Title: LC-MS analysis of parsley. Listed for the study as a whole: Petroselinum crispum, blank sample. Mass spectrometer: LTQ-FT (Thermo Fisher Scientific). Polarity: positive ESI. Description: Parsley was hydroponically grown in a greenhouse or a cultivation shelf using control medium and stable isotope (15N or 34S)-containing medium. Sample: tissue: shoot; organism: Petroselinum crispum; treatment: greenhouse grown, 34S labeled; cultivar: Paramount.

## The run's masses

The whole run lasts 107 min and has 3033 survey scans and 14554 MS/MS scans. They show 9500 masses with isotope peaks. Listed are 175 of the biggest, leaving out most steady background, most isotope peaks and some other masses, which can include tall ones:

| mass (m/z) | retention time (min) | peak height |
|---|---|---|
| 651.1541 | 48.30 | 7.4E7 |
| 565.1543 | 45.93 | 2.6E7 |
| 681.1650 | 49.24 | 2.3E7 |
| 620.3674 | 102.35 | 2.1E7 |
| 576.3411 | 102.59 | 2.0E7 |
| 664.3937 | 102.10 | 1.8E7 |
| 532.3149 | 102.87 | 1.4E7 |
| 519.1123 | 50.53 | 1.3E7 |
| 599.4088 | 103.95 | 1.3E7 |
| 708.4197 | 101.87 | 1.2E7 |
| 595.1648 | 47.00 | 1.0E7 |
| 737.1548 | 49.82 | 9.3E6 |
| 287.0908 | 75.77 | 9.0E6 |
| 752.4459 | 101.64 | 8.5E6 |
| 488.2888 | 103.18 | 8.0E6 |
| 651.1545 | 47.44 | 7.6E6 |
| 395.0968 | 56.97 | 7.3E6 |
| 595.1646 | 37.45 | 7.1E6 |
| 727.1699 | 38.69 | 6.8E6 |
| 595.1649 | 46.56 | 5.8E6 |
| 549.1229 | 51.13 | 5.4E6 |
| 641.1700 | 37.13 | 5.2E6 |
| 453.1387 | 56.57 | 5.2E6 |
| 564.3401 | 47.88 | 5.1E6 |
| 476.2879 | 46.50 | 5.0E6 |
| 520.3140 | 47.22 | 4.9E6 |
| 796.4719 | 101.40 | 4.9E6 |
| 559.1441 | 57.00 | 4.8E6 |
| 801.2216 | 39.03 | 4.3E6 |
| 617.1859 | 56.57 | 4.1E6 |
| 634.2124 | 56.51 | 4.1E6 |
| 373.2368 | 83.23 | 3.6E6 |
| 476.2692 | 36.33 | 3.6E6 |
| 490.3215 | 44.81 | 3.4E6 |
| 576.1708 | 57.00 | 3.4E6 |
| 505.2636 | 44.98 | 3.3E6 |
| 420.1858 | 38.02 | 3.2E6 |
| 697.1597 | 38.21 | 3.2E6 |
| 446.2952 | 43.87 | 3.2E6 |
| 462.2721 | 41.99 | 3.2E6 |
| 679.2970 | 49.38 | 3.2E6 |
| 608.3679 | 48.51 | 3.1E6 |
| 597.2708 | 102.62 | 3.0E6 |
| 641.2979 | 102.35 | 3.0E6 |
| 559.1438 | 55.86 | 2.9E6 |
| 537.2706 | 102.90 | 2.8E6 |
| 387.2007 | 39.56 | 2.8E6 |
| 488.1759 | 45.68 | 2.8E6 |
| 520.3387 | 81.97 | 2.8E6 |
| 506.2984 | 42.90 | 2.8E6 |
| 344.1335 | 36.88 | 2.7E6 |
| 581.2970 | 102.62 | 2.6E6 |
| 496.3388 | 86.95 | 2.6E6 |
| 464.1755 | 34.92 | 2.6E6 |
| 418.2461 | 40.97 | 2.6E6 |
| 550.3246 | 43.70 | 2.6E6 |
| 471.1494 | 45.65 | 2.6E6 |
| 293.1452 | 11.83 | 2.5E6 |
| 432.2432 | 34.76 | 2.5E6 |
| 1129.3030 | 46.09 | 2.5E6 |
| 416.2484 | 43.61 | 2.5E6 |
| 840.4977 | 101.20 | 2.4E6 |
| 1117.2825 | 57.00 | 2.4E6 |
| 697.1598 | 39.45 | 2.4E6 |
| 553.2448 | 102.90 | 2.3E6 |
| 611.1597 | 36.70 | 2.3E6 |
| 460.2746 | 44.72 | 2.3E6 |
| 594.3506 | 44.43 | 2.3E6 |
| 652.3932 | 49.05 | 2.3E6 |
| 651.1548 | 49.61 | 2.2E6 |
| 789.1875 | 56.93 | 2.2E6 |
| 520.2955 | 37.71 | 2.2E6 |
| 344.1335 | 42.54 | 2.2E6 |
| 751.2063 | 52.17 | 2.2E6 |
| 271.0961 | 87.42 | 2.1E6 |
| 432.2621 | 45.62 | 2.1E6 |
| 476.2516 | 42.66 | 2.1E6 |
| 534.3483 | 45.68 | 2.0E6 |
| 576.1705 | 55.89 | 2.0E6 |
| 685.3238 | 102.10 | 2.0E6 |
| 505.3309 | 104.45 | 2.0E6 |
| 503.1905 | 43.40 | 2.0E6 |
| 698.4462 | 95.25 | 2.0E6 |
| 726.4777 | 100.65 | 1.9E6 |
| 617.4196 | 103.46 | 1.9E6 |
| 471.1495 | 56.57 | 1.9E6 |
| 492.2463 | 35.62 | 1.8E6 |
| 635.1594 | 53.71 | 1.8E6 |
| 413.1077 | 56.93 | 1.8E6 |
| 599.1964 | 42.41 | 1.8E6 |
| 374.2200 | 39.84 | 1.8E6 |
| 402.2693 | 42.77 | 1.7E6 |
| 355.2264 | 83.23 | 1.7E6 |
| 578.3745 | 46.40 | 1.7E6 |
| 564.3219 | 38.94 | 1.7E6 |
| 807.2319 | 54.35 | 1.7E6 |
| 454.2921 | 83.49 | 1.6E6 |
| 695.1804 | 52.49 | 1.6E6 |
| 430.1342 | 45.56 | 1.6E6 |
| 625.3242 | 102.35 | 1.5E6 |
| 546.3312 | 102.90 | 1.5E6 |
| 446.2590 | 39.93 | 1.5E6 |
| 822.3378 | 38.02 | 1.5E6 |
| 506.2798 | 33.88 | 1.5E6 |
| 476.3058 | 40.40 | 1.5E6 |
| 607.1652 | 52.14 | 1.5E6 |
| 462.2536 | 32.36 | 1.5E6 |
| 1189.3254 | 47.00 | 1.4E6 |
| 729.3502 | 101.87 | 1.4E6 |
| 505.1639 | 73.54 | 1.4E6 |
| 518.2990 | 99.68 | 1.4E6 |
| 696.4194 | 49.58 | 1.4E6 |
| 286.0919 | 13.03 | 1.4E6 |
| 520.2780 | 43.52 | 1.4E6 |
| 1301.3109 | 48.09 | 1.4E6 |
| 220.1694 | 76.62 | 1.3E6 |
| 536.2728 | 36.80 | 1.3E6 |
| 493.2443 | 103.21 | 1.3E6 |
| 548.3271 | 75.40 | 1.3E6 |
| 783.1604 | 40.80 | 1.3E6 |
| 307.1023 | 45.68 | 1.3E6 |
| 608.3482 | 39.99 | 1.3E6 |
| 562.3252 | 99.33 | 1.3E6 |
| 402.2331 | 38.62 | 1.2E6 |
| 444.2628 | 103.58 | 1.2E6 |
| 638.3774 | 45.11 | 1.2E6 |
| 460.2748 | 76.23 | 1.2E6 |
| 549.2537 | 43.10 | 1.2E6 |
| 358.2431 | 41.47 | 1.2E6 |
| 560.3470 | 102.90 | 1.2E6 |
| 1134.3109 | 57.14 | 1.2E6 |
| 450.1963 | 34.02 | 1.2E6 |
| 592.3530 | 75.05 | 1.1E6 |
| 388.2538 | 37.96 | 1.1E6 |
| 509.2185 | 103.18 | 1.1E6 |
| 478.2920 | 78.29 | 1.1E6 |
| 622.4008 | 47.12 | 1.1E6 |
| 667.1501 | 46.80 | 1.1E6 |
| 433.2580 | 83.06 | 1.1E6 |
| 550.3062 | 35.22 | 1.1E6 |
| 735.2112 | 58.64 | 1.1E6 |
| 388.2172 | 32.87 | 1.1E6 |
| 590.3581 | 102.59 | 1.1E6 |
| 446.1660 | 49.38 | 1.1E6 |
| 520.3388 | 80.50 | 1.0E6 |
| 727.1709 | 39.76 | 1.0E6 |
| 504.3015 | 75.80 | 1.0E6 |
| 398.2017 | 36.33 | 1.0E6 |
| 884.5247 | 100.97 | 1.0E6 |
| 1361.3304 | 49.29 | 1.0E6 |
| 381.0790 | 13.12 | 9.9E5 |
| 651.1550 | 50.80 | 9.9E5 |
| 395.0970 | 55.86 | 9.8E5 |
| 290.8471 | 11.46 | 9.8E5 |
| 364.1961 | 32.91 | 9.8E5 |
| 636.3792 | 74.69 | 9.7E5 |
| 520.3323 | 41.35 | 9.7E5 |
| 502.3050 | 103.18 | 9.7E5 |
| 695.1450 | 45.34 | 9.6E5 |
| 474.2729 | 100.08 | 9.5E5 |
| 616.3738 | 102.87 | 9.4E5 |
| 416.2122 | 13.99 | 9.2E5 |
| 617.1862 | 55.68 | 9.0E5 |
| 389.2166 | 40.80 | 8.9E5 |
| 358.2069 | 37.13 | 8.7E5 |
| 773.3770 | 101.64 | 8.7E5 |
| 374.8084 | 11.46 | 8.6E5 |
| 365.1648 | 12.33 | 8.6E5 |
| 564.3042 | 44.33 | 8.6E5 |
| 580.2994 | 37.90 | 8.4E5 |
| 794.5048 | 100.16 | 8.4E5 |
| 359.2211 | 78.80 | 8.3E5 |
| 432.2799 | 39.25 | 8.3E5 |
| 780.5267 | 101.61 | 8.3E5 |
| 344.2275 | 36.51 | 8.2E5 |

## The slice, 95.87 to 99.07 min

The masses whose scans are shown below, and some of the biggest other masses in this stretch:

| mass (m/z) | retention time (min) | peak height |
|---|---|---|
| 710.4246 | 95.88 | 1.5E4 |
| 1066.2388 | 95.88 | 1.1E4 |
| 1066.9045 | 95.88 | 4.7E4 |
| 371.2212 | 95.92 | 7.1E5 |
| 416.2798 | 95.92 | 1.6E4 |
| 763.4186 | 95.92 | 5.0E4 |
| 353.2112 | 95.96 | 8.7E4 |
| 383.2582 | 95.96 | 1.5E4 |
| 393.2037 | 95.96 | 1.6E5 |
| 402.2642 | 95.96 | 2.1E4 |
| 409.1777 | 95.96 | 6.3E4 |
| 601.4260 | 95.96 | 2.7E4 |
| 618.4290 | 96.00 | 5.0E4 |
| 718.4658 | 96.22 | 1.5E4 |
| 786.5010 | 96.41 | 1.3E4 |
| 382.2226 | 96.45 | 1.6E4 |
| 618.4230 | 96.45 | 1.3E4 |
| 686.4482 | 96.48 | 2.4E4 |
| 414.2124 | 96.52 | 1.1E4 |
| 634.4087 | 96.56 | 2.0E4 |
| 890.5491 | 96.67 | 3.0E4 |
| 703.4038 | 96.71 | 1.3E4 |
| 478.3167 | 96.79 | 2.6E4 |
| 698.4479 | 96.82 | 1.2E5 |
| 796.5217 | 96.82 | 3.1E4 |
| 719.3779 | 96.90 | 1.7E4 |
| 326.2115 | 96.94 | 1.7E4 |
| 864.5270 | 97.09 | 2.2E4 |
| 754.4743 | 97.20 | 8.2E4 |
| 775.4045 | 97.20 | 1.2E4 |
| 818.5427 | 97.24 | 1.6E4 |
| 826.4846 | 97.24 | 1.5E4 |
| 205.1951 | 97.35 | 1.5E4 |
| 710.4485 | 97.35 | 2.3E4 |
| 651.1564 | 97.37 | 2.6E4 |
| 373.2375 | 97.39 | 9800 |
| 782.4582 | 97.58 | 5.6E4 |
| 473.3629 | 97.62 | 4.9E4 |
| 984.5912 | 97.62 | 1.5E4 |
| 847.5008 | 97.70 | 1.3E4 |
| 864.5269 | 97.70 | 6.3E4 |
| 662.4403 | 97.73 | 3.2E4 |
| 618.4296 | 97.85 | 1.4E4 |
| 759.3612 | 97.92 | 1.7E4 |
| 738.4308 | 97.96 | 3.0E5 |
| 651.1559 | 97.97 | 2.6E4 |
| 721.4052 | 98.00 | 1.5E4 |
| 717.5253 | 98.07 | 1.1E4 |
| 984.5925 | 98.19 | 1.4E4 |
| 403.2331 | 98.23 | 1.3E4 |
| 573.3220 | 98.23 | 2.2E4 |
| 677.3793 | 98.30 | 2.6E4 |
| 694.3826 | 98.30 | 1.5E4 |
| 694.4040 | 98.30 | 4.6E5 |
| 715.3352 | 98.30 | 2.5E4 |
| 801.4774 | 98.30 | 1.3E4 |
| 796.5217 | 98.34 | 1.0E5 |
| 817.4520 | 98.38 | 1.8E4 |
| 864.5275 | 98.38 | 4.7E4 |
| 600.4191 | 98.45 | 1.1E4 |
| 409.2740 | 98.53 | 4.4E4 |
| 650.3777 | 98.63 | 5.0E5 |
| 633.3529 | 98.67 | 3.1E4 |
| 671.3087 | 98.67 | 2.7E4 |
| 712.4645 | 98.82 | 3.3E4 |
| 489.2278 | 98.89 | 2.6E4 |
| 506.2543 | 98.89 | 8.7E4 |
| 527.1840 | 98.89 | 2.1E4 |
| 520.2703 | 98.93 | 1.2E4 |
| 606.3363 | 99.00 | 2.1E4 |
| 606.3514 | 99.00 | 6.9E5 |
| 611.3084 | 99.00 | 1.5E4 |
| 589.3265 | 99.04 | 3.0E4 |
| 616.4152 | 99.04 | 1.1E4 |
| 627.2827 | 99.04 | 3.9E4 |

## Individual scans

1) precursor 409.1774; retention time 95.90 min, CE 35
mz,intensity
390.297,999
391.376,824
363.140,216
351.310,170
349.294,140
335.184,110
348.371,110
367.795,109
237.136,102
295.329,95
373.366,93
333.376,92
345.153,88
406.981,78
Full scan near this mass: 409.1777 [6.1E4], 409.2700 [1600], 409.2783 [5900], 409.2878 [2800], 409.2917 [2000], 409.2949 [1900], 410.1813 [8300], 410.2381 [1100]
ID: Tentative composition C23H30KO4+. This ion alone may not settle the call. Some main peaks are unassigned, so the spectrum may be mixed.

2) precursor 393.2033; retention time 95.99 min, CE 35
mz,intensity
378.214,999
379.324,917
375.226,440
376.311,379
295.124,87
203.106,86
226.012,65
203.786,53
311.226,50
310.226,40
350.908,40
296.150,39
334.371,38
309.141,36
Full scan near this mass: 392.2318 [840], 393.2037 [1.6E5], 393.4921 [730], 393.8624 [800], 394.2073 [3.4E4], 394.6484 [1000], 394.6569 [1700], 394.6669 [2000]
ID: Comes out with scan 1, and the two masses fit one molecule, C23H30O4, as [M+K]+ there and [M+Na]+ here. That would make the ion C23H30NaO4+.

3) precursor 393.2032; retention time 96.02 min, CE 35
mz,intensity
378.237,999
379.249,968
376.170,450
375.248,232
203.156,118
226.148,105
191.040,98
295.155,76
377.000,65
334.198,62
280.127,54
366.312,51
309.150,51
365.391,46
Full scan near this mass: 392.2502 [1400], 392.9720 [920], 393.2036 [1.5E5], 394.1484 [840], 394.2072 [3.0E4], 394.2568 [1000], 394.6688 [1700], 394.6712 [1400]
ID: Comes out with scan 1, and the two masses fit one molecule, C23H30O4, as [M+K]+ there and [M+Na]+ here. That would make the ion C23H30NaO4+.

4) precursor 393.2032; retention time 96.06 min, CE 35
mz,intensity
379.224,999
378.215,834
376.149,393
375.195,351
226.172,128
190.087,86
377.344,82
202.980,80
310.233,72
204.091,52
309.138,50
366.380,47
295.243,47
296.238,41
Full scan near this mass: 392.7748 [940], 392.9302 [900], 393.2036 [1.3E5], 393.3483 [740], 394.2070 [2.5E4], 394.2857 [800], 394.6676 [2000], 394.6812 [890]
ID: Comes out with scan 1, and the two masses fit one molecule, C23H30O4, as [M+K]+ there and [M+Na]+ here. The ion is then C23H30NaO4+.

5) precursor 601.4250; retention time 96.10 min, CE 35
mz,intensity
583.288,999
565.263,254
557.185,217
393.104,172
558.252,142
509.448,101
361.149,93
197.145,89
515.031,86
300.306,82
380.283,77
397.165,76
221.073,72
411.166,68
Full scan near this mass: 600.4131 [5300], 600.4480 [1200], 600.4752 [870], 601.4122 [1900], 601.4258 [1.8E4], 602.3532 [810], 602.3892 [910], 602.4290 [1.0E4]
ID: Tentative composition C40H57O4+. Some main peaks are unassigned, so the spectrum may be mixed.

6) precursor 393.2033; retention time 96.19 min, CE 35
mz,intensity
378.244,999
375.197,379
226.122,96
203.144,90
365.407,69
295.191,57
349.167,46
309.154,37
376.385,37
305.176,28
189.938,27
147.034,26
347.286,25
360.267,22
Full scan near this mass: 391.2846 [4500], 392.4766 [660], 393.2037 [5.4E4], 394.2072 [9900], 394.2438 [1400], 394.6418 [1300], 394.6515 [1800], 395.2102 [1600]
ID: This mass peaks at the same time as that of scan 1, and the two masses fit one molecule, C23H30O4, as [M+K]+ there and [M+Na]+ here. So this ion is probably C23H30NaO4+.

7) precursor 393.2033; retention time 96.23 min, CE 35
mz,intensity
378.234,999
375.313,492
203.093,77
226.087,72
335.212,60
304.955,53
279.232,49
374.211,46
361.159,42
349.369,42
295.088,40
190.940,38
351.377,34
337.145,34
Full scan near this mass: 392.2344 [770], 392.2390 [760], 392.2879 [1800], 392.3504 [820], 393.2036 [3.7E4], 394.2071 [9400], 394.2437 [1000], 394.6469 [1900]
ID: This mass peaks at the same time as that of scan 1, and together they fit one molecule, C23H30O4, as [M+K]+ there and [M+Na]+ here. That would make the ion C23H30NaO4+.

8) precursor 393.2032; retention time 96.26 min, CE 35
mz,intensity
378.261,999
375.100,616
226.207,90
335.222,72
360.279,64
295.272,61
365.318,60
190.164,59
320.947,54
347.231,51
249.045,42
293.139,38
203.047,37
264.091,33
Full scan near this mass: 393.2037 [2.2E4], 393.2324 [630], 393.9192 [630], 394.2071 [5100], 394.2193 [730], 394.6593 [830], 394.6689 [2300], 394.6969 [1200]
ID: This mass peaks at the same time as that of scan 1, and the two masses fit one molecule, C23H30O4, as [M+K]+ there and [M+Na]+ here. That would make the ion C23H30NaO4+.

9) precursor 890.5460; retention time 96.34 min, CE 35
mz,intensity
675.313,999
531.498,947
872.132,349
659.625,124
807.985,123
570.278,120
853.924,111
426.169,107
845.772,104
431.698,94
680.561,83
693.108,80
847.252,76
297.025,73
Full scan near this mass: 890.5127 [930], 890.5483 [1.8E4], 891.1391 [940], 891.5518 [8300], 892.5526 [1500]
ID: Tentative composition C45H80NO16+.

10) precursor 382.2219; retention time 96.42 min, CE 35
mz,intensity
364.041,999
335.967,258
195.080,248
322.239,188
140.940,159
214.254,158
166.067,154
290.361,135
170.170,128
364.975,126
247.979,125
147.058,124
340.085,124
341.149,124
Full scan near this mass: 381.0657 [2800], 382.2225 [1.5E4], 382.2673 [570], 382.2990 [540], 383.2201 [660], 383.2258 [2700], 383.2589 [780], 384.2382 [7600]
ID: Tentative composition C20H32NO6+. Some main peaks are unassigned, so the spectrum may be mixed.

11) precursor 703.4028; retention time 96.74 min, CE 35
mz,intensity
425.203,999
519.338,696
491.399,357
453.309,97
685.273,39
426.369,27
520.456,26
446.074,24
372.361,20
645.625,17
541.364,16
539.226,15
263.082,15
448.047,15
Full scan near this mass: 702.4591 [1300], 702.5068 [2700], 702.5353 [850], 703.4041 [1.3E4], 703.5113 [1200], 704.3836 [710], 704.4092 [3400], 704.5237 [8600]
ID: Formula candidates: C33H60N4O10P+ 0.10.

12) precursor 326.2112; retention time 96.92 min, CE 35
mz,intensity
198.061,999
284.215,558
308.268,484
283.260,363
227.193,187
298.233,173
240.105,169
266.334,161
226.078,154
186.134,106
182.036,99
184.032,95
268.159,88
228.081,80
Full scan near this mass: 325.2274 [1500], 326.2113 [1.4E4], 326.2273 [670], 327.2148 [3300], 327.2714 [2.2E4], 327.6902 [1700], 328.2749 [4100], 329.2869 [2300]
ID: Tentative composition C21H28NO2+. Some main peaks are unassigned, so the spectrum may be mixed.

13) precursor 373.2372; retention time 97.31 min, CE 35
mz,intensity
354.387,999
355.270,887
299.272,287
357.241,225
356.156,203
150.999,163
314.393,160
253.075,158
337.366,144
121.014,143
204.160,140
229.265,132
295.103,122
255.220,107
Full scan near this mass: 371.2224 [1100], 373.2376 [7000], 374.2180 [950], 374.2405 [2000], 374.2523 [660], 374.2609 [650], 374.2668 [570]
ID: Tentative composition C23H33O4+. Some main peaks are unassigned, so the spectrum may be mixed.

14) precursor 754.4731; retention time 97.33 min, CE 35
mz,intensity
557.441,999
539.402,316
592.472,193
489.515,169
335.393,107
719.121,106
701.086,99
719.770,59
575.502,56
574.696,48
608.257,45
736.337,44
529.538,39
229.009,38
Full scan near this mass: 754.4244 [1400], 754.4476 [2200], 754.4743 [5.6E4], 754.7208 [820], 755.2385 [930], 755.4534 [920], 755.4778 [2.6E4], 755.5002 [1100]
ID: Tentative composition C40H68NO12+. This ion alone may not settle the call.
Fragment ions:
- 575.502 C37H67O4+ loss of C3HNO8
- 557.441 C32H61O7+ loss of C8H7NO5

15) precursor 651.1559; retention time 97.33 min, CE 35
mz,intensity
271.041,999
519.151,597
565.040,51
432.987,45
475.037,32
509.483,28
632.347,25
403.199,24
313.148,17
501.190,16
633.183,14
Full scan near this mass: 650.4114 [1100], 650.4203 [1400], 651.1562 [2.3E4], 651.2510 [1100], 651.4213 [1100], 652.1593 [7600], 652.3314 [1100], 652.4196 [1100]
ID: The ion is C29H31O17+. This scan alone may not settle the call.

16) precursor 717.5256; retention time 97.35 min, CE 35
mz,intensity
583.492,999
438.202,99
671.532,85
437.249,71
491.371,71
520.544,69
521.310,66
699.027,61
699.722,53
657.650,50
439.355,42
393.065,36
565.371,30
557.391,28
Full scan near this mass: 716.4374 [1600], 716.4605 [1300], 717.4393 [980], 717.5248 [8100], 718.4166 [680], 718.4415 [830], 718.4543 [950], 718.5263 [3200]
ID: Formula candidates: C38H73N2O10+ 0.09.

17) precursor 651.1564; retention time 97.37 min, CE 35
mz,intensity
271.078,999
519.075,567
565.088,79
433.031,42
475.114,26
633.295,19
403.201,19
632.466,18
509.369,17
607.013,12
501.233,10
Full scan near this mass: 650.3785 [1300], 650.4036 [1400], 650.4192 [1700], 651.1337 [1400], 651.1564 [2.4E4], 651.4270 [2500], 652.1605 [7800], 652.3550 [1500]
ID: The ion is C29H31O17+. This scan alone may not settle the call.

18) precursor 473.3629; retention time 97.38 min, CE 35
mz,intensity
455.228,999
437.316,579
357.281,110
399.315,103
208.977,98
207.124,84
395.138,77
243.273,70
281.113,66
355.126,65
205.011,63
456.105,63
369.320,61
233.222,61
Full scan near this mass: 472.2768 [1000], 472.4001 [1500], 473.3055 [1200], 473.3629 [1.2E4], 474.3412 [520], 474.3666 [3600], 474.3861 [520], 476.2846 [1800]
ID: Tentative composition C30H49O4+. Some main peaks are unassigned, so the spectrum may be mixed.

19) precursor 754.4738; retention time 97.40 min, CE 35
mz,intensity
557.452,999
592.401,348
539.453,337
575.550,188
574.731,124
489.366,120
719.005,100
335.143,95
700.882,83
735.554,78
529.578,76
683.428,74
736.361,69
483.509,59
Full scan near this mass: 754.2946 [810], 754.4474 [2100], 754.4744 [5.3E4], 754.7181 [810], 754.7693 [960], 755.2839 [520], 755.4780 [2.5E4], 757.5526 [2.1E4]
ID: Tentative composition C40H68NO12+. This ion alone may not settle the call.

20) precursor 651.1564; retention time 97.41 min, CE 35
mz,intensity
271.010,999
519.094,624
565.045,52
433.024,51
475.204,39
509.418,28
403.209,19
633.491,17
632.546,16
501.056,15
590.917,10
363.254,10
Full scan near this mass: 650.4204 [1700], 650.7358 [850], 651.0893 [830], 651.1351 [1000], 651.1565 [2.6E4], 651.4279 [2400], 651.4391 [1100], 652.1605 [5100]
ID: The ion is C29H31O17+. This scan alone may not settle the call.

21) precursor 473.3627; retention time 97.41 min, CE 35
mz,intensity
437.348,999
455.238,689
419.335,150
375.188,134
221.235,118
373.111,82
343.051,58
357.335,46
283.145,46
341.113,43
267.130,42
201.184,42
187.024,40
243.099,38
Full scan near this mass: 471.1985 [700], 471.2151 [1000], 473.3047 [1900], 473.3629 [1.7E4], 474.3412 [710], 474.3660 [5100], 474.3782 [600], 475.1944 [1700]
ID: Tentative composition C30H49O4+.

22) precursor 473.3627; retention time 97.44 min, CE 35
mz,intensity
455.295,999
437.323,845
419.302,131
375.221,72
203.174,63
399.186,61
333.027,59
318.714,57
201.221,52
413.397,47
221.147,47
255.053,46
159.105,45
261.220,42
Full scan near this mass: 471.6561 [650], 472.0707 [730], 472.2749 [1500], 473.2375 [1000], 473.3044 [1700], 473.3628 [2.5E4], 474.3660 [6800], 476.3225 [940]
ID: Tentative composition C30H49O4+. This scan alone may not settle the call. Some main peaks are unassigned, so the spectrum may be mixed.

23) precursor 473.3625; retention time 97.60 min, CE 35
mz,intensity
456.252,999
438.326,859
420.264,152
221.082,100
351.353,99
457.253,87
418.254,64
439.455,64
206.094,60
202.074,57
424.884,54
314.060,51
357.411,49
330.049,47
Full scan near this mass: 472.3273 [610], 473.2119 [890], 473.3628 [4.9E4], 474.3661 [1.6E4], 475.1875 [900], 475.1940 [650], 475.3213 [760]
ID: The ion is C30H49O4+. This scan alone may not settle the call. Some main peaks are unassigned, so the spectrum may be mixed.

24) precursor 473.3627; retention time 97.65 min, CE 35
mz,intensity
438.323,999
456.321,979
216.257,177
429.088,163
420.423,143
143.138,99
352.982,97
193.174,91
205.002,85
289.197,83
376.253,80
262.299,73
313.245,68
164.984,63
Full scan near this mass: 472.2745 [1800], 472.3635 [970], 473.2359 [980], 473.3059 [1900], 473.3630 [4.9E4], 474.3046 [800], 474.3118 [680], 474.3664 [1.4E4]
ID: The ion is C30H49O4+. This scan alone may not settle the call.

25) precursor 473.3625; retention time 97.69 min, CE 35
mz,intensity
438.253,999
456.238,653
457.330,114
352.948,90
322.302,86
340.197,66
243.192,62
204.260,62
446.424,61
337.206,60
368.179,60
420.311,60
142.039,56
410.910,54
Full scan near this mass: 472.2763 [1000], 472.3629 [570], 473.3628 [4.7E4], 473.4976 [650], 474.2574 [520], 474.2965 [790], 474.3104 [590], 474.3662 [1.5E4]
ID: Tentative composition C30H49O4+. Some main peaks are unassigned, so the spectrum may be mixed.

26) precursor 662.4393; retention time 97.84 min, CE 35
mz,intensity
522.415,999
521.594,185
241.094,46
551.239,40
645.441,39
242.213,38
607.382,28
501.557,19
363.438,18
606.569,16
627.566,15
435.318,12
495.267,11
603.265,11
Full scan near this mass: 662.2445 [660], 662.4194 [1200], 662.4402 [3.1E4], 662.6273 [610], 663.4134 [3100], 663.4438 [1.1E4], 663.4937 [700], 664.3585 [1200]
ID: Formula candidates: C34H65NO9P+ 0.50.

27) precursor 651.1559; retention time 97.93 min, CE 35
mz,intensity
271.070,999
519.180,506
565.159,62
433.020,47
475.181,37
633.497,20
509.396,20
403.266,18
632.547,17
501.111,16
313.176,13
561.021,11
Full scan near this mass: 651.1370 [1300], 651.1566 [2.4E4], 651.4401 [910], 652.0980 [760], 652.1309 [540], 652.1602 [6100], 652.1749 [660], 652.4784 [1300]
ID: The ion is C29H31O17+. This scan alone may not settle the call. Some main peaks are unassigned, so the spectrum may be mixed.

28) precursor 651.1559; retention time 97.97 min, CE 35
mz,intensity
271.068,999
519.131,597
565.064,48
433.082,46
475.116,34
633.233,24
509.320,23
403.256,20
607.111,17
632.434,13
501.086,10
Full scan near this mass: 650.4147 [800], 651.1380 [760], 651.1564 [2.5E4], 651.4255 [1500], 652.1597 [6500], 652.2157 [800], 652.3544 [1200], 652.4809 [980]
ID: The ion is C29H31O17+. This scan alone may not settle the call.

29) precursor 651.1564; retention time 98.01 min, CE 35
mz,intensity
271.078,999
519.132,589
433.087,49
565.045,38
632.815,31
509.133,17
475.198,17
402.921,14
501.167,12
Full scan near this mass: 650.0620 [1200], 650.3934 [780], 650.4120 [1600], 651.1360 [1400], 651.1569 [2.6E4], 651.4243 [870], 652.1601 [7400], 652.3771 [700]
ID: The ion is C29H31O17+. This scan alone may not settle the call.

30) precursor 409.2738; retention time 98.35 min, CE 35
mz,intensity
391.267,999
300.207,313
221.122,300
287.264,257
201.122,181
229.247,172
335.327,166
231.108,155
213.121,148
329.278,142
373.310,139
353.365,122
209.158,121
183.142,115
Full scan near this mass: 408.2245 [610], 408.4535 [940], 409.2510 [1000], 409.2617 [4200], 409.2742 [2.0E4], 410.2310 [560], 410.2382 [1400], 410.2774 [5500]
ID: Tentative composition C27H37O3+. Some main peaks are unassigned, so the spectrum may be mixed.

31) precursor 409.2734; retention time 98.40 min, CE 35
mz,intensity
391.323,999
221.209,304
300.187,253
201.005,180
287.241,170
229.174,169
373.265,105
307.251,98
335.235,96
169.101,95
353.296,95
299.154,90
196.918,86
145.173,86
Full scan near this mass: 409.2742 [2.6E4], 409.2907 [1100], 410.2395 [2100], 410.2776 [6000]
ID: Tentative composition C27H37O3+. This scan alone may not settle the call. Some main peaks are unassigned, so the spectrum may be mixed.

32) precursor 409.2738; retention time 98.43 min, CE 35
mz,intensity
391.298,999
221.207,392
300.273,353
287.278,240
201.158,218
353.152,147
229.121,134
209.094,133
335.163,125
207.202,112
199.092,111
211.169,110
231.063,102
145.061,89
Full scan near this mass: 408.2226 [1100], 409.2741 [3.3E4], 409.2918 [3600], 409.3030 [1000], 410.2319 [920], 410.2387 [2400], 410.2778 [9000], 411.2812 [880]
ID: Tentative composition C27H37O3+. This scan alone may not settle the call. Some main peaks are unassigned, so the spectrum may be mixed.

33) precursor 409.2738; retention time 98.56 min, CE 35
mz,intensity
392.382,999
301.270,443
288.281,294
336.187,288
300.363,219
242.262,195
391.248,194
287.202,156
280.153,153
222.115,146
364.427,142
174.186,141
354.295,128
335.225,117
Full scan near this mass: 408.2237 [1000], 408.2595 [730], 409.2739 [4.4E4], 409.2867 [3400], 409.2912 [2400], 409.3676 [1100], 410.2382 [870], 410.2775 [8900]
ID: Tentative composition C27H37O3+. This scan alone may not settle the call. Some main peaks are unassigned, so the spectrum may be mixed.

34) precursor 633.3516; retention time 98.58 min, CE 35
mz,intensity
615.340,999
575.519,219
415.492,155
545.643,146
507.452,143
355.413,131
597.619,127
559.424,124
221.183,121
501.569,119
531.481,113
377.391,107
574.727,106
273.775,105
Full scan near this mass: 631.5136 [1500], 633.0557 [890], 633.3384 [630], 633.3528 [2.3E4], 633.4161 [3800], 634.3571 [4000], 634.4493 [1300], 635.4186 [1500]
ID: Mass differences fit H2O to 615.340. Formula candidates: C38H47F2N2O4+ 1.00. The first would be C38H46F2N2O4 as [M+H]+. Assuming C38H47F2N2O4+: assigned ions: 615.340 C38H45F2N2O3+, 221.183 C11H23F2N2+.

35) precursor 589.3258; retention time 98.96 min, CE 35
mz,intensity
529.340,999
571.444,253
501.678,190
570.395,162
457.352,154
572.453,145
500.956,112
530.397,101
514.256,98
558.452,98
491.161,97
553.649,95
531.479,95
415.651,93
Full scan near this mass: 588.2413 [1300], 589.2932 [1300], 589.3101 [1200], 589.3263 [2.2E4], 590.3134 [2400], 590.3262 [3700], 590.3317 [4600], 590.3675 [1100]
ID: Formula candidates: C27H49N4O8S+ 0.26.

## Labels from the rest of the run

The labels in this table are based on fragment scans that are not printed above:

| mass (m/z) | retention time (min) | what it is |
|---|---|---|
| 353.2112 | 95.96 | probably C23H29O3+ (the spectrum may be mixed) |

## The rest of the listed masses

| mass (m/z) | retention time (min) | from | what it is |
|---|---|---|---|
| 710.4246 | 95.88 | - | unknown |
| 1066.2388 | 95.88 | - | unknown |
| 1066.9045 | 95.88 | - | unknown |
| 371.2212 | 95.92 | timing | probably [M+H]+ of the molecule that gives 393.2037 (C23H30O4) |
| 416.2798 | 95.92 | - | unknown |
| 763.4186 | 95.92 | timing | probably [2M+Na]+ of the molecule that gives 393.2037 (C23H30O4) |
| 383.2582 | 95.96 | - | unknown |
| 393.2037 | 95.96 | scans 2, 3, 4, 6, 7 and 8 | probably C23H30NaO4+ (the spectrum may be mixed), which with 371.2212, 409.1777 and 763.4186 fits [M+Na]+ of C23H30O4 |
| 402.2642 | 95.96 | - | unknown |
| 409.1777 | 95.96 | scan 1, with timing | probably [M+K]+ of the molecule that gives 393.2037 (C23H30O4) |
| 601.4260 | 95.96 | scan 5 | tentatively C40H57O4+ (the spectrum may be mixed) |
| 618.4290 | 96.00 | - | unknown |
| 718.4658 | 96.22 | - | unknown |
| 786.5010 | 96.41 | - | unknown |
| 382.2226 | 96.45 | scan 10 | tentatively C20H32NO6+ (the spectrum may be mixed) |
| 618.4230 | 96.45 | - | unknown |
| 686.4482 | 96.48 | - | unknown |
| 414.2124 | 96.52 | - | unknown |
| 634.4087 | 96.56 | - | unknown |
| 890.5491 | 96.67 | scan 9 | tentatively C45H80NO16+ |
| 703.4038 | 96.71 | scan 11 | unknown |
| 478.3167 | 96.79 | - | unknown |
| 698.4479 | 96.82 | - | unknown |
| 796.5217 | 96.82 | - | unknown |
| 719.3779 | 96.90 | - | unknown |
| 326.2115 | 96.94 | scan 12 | tentatively C21H28NO2+ (the spectrum may be mixed) |
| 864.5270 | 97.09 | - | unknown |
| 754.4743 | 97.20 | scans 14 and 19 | tentatively C40H68NO12+ |
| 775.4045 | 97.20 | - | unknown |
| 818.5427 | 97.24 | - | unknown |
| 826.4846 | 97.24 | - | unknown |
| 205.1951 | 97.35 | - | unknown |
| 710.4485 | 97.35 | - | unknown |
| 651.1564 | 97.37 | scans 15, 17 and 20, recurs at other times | probably C29H31O17+ (perhaps background, or a peak's tail) |
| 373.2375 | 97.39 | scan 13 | tentatively C23H33O4+ (the spectrum may be mixed) |
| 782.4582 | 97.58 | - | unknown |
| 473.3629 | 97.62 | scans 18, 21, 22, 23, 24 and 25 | tentatively C30H49O4+ (the spectrum may be mixed) |
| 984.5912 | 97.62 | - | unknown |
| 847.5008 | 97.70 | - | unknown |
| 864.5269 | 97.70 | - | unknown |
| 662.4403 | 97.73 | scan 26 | unknown |
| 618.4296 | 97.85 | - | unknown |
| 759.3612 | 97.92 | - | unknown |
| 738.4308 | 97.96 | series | likely an ethoxylated polymer, one of a series 44.026 Da apart in neutral mass |
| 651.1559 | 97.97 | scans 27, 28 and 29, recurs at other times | probably C29H31O17+ (the spectrum may be mixed) (perhaps background, or a peak's tail) |
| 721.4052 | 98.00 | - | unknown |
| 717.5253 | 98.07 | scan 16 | unknown |
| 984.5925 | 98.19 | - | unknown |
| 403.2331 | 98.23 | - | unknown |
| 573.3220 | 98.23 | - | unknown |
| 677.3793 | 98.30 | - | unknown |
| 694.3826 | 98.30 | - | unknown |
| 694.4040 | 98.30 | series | likely an ethoxylated polymer, one of a series 44.026 Da apart in neutral mass |
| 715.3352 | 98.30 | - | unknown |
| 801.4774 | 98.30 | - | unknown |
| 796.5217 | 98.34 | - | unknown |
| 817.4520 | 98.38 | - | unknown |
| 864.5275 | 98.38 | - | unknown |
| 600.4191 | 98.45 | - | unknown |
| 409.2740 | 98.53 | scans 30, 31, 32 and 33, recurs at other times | tentatively C27H37O3+ (the spectrum may be mixed) (perhaps background, or a peak's tail) |
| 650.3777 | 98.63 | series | likely an ethoxylated polymer, one of a series 44.026 Da apart in neutral mass |
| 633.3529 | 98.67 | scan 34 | unknown |
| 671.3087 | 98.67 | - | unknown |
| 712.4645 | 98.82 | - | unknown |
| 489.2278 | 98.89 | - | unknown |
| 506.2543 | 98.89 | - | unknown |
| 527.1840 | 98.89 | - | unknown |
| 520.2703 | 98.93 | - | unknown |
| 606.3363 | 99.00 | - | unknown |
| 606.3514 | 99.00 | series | likely an ethoxylated polymer, one of a series 44.026 Da apart in neutral mass |
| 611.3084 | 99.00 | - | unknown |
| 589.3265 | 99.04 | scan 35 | unknown |
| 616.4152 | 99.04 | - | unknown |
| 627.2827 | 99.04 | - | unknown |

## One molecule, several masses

- At 95.96 min, 4 masses probably come from one molecule, C23H30O4: 393.2037 [M+Na]+, 371.2212 [M+H]+, 409.1777 [M+K]+ and 763.4186 [2M+Na]+.